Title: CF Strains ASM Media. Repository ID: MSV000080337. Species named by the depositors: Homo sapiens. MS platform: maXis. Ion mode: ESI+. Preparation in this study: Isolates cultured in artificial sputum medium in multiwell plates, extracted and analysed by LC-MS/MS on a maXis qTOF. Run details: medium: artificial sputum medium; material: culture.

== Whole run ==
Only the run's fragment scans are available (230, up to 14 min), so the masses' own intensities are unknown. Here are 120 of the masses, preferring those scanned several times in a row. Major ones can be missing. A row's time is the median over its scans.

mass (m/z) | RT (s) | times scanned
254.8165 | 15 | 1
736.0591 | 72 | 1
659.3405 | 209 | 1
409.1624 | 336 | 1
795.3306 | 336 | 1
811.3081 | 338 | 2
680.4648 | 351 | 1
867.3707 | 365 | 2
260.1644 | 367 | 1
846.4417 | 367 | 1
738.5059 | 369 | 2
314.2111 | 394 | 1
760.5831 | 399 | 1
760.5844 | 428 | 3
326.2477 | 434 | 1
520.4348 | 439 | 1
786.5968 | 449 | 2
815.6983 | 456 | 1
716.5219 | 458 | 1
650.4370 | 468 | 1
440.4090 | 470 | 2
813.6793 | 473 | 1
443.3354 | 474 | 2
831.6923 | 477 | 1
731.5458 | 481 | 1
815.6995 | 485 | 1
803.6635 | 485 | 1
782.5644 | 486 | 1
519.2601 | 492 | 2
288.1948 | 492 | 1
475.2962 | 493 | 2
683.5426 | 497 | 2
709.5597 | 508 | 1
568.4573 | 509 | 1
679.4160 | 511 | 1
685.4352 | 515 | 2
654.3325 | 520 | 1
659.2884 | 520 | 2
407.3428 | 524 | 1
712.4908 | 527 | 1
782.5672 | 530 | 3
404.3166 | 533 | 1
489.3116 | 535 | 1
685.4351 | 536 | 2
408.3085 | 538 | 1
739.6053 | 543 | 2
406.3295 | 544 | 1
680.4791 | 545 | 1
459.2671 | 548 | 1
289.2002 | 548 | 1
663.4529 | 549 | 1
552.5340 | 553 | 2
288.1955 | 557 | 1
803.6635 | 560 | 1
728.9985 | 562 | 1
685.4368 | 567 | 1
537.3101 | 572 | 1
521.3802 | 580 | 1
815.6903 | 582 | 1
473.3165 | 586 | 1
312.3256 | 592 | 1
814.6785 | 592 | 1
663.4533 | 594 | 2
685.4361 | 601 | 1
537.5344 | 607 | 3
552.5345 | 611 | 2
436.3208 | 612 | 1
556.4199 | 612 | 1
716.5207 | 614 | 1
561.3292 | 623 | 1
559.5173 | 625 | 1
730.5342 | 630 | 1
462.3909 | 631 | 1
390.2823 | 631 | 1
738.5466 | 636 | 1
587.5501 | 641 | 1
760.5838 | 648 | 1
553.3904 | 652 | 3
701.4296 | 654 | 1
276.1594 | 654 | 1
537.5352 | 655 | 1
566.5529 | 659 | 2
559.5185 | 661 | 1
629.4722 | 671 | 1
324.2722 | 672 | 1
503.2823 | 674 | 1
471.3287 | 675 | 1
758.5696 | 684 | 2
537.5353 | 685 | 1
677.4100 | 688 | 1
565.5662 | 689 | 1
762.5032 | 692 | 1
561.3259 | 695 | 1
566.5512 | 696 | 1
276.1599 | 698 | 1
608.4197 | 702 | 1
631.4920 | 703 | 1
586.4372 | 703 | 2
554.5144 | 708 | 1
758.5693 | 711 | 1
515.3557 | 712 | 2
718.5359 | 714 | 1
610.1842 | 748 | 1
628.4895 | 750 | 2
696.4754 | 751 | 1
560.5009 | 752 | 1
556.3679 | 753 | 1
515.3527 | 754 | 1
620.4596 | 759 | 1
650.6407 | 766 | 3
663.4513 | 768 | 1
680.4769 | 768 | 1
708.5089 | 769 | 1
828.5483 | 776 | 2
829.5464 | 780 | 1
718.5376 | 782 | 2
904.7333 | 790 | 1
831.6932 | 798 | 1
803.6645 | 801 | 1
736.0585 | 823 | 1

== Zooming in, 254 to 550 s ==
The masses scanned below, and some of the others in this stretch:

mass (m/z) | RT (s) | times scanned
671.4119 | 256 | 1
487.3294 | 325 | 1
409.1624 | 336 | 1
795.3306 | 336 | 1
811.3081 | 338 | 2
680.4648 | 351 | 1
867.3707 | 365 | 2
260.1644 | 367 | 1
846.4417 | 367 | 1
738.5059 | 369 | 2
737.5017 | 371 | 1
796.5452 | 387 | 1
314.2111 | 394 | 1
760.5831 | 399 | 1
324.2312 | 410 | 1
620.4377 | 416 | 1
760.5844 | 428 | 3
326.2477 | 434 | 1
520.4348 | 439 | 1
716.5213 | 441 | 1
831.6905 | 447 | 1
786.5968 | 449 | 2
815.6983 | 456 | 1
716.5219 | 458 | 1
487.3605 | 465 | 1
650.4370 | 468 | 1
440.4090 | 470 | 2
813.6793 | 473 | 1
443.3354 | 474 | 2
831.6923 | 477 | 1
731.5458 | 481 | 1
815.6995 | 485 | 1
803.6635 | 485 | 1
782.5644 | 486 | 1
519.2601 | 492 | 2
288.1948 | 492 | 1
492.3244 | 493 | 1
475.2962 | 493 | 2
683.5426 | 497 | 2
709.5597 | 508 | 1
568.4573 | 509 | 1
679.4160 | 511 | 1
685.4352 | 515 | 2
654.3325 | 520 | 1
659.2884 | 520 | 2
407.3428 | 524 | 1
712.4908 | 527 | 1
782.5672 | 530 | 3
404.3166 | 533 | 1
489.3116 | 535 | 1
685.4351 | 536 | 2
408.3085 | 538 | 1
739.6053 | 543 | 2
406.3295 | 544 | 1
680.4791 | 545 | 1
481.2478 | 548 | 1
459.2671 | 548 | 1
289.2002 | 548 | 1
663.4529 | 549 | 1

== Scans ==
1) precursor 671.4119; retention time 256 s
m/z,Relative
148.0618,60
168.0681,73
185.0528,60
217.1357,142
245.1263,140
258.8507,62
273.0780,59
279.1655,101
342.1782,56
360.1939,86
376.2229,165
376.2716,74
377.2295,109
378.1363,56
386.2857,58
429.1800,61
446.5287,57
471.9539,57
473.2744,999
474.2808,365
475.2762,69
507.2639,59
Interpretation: Tentative composition C35H55N6O7+. Confidence 0.58.
Annotated peaks: 429.1800 C21H25N4O6+ | 386.2857 C28H36N+ | 376.2229 C20H30N3O4+ | 342.1782 C14H24N5O5+ | 279.1655 C10H23N4O5+
Structure candidates for C35H54N6O7 [M+H]+, most likely first: CC(C)CC(NC(=O)C(Cc1ccccc1)NC(=O)C1CCCN1C(=O)C1CCCN1C(=O)C(NC(=O)C(N)C(C)C)C(C)C)C(=O)O 20% | none of these 80%

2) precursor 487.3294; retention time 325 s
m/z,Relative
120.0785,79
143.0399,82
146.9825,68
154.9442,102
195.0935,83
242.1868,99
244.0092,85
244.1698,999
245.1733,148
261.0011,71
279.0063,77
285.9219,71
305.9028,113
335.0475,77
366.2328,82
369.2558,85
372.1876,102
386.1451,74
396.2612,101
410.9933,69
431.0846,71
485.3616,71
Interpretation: Ion formula C32H43N2O2+; adduct and structure open. This scan alone may not settle the call. Confidence 0.90.
Annotated peaks: 244.1698 C16H22NO+

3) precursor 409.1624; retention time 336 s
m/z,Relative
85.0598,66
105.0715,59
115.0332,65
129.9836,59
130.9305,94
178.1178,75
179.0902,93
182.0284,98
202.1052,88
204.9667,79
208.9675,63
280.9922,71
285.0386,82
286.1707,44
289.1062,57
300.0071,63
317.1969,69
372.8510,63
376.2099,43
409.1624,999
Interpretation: Tentative composition C22H26NaO6+. This scan alone may not settle the call.

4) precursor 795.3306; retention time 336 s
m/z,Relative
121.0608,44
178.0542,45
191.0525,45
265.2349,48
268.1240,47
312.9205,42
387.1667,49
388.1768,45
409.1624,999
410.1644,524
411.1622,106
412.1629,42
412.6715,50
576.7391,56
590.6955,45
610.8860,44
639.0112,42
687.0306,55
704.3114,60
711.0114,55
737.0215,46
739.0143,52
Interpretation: Tentative composition C44H52NaO12+. Another ion of the same compound would help confirm this. Confidence 0.54.
Annotated peaks: 387.1667 C18H27O9+ | 191.0525 C5H12NaO6+

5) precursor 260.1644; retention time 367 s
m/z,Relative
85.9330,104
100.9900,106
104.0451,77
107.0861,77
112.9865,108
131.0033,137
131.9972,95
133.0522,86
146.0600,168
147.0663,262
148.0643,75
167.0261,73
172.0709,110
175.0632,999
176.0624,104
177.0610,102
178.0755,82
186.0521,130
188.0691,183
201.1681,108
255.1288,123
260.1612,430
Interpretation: [M+H]+ of C16H21NO2; best candidate, uncertain: 2-heptyl-3-hydroxy-4(1H)-Quinolone, CCCCCCCc1nc2ccccc2c(O)c1O.

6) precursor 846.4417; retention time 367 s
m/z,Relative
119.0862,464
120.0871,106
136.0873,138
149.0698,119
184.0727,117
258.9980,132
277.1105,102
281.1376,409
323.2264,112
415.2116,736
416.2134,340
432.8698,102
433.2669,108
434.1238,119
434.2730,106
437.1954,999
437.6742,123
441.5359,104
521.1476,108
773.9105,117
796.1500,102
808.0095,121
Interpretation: Tentative composition C48H64NO12+. Another ion of the same compound would help confirm this. Confidence 0.57.
Annotated peaks: 521.1476 C28H25O10+ | 437.1954 C26H29O6+ | 434.2730 C21H40NO8+ | 434.1238 C24H20NO7+ | 415.2116 C24H31O6+ | 281.1376 C15H21O5+ | 119.0862 C9H11+

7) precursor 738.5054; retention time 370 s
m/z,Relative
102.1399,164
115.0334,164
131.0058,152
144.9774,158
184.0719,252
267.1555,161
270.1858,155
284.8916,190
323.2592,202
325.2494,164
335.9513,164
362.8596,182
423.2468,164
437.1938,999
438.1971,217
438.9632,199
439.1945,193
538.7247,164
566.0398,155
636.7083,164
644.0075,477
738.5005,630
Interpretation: Tentative composition C41H73NO8P+. This scan alone may not settle the call.

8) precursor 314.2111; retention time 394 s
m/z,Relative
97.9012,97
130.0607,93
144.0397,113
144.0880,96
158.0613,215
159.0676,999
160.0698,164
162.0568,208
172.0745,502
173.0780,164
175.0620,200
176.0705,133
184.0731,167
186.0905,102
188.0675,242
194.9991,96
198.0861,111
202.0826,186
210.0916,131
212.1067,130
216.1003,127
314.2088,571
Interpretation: Ion C20H28NO2+, likely [M+H]+ of C20H27NO2; structure open. This scan alone may not settle the call. Confidence 0.72.
Annotated peaks: 314.2088 precursor | 216.1003 C13H14NO2+ | 212.1067 C14H14NO+ | 186.0905 C12H12NO+ | 176.0705 C10H10NO2+ | 172.0745 C11H10NO+ | 158.0613 C10H8NO+

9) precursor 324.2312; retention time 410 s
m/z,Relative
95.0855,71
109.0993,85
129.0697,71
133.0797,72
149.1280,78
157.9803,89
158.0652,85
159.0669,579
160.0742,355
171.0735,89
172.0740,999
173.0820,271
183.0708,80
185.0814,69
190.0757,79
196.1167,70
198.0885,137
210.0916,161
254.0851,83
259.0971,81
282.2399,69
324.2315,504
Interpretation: Tentative composition C22H30NO+. This scan alone may not settle the call.

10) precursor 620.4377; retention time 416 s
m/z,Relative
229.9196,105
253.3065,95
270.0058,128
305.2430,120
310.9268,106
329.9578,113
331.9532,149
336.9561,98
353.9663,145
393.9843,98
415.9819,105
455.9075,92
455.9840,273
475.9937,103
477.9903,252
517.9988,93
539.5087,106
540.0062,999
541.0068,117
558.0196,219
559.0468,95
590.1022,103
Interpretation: Tentative composition C32H62NO10+. This scan alone may not settle the call. Much of the strong signal is not assigned to this ion.

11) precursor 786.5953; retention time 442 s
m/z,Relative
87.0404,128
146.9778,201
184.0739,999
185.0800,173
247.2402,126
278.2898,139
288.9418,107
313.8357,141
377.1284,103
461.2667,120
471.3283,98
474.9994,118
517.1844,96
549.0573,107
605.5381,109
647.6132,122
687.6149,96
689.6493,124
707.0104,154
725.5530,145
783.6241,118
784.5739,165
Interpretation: Ion formula C44H85NO8P+; adduct and structure open. This scan alone may not settle the call.

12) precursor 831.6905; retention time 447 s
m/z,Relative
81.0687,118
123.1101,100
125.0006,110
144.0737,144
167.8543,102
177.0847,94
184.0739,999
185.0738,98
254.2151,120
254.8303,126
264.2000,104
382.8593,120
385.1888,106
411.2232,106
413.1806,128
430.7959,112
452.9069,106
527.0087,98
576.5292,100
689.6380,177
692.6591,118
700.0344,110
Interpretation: Tentative composition C47H96N2O7P+. This scan alone may not settle the call. Confidence 0.70.
Annotated peaks: 184.0739 C5H15NO4P+ | 125.0006 C2H6O4P+ | 81.0687 C6H9+

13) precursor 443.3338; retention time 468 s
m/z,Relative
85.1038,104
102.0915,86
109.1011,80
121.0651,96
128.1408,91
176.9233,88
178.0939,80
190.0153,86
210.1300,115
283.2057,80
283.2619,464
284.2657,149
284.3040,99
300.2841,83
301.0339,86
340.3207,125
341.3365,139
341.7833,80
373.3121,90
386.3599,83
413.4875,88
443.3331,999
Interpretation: Low-mass fragments fit 109.1011 C8H13+.

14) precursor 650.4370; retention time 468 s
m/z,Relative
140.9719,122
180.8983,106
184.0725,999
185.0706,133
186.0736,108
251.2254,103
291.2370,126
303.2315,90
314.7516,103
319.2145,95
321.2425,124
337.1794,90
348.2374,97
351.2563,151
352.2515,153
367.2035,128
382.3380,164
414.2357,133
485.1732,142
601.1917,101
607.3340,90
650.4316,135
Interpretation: Tentatively the lipid PC 25:1;O (C33H64NO9P, [M+H]+). Confidence 0.57.
Annotated peaks: 650.4316 precursor | 348.2374 C17H34NO6+ | 321.2425 C20H33O3+ | 303.2315 C20H31O2+ | 184.0725 C5H15NO4P+

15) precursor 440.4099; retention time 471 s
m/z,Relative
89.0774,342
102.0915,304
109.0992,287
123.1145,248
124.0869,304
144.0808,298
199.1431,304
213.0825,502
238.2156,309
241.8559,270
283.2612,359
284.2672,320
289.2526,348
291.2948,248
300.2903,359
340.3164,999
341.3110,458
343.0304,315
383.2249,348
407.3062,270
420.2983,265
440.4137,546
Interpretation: Tentative composition C27H54NO3+. This scan alone may not settle the call. Much of the strong signal is not assigned to this ion.

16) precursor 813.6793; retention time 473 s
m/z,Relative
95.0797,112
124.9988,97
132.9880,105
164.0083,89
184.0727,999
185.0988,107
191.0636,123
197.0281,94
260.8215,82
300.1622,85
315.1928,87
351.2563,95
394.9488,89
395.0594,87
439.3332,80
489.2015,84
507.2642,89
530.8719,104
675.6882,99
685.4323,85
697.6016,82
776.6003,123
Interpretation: Tentatively the lipid SM 42:2;O2 (C47H93N2O6P, [M+H]+). This scan alone may not settle the call. Confidence 0.64.
Annotated peaks: 184.0727 C5H15NO4P+

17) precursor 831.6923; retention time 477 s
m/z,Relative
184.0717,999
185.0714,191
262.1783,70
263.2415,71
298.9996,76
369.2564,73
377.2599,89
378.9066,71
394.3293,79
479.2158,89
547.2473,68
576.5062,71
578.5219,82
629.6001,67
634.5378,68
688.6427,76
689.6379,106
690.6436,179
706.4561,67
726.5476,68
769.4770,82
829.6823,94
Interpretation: Tentatively the lipid SM 42:1;O3 (C47H95N2O7P, [M+H]+). This scan alone may not settle the call. Confidence 0.68.
Annotated peaks: 629.6001 C39H82O3P+ | 394.3293 C24H44NO3+

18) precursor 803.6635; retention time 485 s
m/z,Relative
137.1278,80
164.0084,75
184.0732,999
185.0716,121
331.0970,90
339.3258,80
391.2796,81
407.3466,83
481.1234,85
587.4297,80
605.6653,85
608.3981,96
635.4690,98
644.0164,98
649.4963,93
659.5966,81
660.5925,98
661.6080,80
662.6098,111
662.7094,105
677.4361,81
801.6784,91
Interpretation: Tentative composition C45H92N2O7P+.
Annotated peaks: 662.6098 C42H80NO4+ | 660.5925 C42H78NO4+ | 649.4963 C34H70N2O7P+ | 339.3258 C22H43O2+ | 184.0732 C5H15NO4P+

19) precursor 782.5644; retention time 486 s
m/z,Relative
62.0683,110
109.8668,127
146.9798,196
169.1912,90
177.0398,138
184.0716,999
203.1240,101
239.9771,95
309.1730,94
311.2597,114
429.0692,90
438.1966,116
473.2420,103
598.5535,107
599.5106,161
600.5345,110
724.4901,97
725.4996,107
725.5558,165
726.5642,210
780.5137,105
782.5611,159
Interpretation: Tentative composition C44H81NO8P+. This scan alone may not settle the call.

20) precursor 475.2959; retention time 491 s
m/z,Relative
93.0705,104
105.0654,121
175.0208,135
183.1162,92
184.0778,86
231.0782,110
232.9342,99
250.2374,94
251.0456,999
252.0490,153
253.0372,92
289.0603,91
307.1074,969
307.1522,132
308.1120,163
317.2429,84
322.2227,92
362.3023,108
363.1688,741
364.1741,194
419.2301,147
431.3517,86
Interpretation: Tentative composition C28H44O4P+. This scan alone may not settle the call. Confidence 0.84.
Annotated peaks: 307.1074 C16H20O4P+ | 251.0456 C12H12O4P+ | 231.0782 C10H16O4P+ | 183.1162 C14H15+ | 93.0705 C7H9+
Structure candidates for C28H43O4P [M+H]+, most likely first: CC(C)(C)CC(C)(C)c1ccc(OP(=O)(O)Oc2ccc(C(C)(C)CC(C)(C)C)cc2)cc1 17% | bis(4-tert-butylphenyl) 2-ethylhexyl phosphate, CCCCC(CC)COP(=O)(Oc1ccc(C(C)(C)C)cc1)Oc1ccc(C(C)(C)C)cc1 11% | bis(2,4-ditert-butylphenyl) hydrogen phosphate, CC(C)(C)c1ccc(OP(=O)(O)Oc2ccc(C(C)(C)C)cc2C(C)(C)C)c(C(C)(C)C)c1 5% | bis(4-octylphenyl) hydrogen phosphate, CCCCCCCCc1ccc(OP(=O)(O)Oc2ccc(CCCCCCCC)cc2)cc1 3% | none of these 64%

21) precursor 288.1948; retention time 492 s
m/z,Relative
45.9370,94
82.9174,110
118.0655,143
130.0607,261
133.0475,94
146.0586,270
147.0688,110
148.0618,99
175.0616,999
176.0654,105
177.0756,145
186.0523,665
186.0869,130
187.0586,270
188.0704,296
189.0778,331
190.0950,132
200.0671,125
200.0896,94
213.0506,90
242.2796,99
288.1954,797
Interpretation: Tentative composition C18H26NO2+.

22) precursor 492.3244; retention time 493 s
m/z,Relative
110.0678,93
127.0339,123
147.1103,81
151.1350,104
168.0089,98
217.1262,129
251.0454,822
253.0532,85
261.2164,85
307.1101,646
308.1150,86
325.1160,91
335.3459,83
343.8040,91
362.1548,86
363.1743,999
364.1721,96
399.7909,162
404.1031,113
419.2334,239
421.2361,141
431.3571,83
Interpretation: Tentative composition C30H42N3O3+. This scan alone may not settle the call. Confidence 0.75.
Annotated peaks: 419.2334 C26H31N2O3+ | 307.1101 C18H15N2O3+ | 261.2164 C13H29N2O3+

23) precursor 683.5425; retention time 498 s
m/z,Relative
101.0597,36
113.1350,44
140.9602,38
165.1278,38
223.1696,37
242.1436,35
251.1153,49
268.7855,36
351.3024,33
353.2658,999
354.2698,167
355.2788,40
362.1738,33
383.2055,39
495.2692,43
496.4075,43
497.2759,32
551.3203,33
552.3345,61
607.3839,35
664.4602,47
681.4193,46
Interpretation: Ion formula C38H76NaO8+; adduct and structure open. This scan alone may not settle the call. Confidence 0.91.

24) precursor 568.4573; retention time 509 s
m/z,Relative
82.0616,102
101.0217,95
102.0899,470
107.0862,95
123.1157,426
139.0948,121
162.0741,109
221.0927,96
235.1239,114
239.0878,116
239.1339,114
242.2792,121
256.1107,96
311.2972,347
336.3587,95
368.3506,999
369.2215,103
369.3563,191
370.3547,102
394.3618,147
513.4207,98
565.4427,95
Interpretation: Tentative composition C33H62NO6+. This scan alone may not settle the call.

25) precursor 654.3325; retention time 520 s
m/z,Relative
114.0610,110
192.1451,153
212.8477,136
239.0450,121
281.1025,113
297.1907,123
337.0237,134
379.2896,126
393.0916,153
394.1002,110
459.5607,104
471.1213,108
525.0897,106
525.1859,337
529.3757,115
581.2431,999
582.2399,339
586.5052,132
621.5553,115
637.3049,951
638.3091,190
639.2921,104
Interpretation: Tentative composition C33H54NO8P2+. The call may need more than this one scan. Confidence 0.68.
Annotated peaks: 637.3049 C33H51O8P2+ | 582.2399 C28H42NO8P2+ | 581.2431 C29H43O8P2+ | 394.1002 C18H22NO5P2+

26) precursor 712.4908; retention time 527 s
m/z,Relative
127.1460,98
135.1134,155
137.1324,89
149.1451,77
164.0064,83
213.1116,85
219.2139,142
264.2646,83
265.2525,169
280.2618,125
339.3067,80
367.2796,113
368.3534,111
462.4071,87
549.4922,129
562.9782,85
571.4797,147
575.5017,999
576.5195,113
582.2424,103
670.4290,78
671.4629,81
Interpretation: Probably PE 34:4, C39H70NO8P, as [M+H]+. Confidence 0.74.
Annotated peaks: 671.4629 C37H68O8P+ | 575.5017 C37H67O4+ | 462.4071 C26H57NO3P+ | 368.3534 C23H46NO2+ | 339.3067 C25H39+ | 280.2618 C18H34NO+ | 265.2525 C18H33O+ | 213.1116 C11H17O4+ | 137.1324 C10H17+

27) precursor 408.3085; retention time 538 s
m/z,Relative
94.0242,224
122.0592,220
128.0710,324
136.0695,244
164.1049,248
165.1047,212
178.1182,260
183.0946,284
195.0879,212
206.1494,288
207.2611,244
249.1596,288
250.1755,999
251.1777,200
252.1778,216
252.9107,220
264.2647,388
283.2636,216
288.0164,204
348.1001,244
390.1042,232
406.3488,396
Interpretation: Tentative composition C24H42NO4+. This scan alone may not settle the call.

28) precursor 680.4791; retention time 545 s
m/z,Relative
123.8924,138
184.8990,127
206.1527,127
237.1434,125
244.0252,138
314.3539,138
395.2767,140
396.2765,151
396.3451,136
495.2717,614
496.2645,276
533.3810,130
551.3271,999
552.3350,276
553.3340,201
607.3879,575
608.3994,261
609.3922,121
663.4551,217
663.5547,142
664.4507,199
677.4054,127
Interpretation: Tentative composition C42H67NO4P+. Confidence 0.57.
Annotated peaks: 664.4507 C41H63NO4P+ | 663.4551 C42H64O4P+ | 607.3879 C38H56O4P+ | 551.3271 C34H48O4P+ | 533.3810 C39H49O+ | 496.2645 C29H39NO4P+ | 206.1527 C13H20NO+

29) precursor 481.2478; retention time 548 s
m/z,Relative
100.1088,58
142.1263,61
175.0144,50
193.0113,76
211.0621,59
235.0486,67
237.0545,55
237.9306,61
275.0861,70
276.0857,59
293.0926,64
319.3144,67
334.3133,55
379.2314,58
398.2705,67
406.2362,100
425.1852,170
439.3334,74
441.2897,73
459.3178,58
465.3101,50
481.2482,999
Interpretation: Neutral losses: C4H8 to 425.1852.

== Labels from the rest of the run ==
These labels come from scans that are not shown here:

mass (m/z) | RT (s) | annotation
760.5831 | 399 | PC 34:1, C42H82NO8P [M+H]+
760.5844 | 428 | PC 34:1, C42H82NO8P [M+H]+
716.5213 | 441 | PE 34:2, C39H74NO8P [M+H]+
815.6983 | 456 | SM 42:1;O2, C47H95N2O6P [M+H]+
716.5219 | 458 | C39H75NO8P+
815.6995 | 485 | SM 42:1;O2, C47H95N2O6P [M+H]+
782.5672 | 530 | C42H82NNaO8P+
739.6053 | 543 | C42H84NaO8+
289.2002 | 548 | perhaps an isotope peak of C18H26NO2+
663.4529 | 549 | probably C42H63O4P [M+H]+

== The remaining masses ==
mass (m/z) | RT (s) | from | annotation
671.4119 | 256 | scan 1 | tentatively C35H55N6O7+
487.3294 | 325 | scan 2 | probably C32H43N2O2+
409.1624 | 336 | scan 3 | tentatively C22H26NaO6+
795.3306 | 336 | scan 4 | tentatively C44H52NaO12+
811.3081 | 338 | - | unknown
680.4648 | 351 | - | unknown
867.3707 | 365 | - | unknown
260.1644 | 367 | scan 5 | tentatively 2-heptyl-3-hydroxy-4(1H)-Quinolone, C16H21NO2 [M+H]+
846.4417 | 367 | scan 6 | tentatively C48H64NO12+
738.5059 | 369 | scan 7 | tentatively C41H73NO8P+
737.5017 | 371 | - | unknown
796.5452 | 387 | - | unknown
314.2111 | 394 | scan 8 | probably C20H27NO2 [M+H]+
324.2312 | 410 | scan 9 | tentatively C22H30NO+
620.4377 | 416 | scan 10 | tentatively C32H62NO10+ (the spectrum may be mixed)
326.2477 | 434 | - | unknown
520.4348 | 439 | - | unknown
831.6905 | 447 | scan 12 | tentatively C47H96N2O7P+
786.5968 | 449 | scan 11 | probably C44H85NO8P+
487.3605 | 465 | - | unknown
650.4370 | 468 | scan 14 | tentatively PC 25:1;O, C33H64NO9P [M+H]+
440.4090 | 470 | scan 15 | tentatively C27H54NO3+ (the spectrum may be mixed)
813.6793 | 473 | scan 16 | tentatively SM 42:2;O2, C47H93N2O6P [M+H]+
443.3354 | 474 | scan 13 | unknown
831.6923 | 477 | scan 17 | tentatively SM 42:1;O3, C47H95N2O7P [M+H]+
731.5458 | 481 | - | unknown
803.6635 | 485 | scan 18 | tentatively C45H92N2O7P+
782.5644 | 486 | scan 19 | tentatively C44H81NO8P+
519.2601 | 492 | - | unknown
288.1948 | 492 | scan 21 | tentatively C18H26NO2+
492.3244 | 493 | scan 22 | tentatively C30H42N3O3+
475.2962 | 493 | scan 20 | tentatively C28H44O4P+
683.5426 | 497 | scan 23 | probably C38H76NaO8+
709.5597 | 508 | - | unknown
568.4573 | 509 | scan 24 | tentatively C33H62NO6+
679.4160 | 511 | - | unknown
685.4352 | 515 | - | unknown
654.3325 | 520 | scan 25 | tentatively C33H54NO8P2+
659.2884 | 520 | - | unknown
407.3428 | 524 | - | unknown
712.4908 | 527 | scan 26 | likely PE 34:4, C39H70NO8P [M+H]+
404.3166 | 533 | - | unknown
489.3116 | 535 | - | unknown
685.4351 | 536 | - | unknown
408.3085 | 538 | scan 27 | tentatively C24H42NO4+
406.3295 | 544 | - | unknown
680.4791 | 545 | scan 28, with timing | probably [M+NH4]+ of the molecule that gives 663.4529 (C42H63O4P)
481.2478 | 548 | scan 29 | unknown
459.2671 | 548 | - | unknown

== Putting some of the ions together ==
- At 549 s, 2 masses probably come from one molecule, C42H63O4P: 663.4529 [M+H]+ and 680.4791 [M+NH4]+.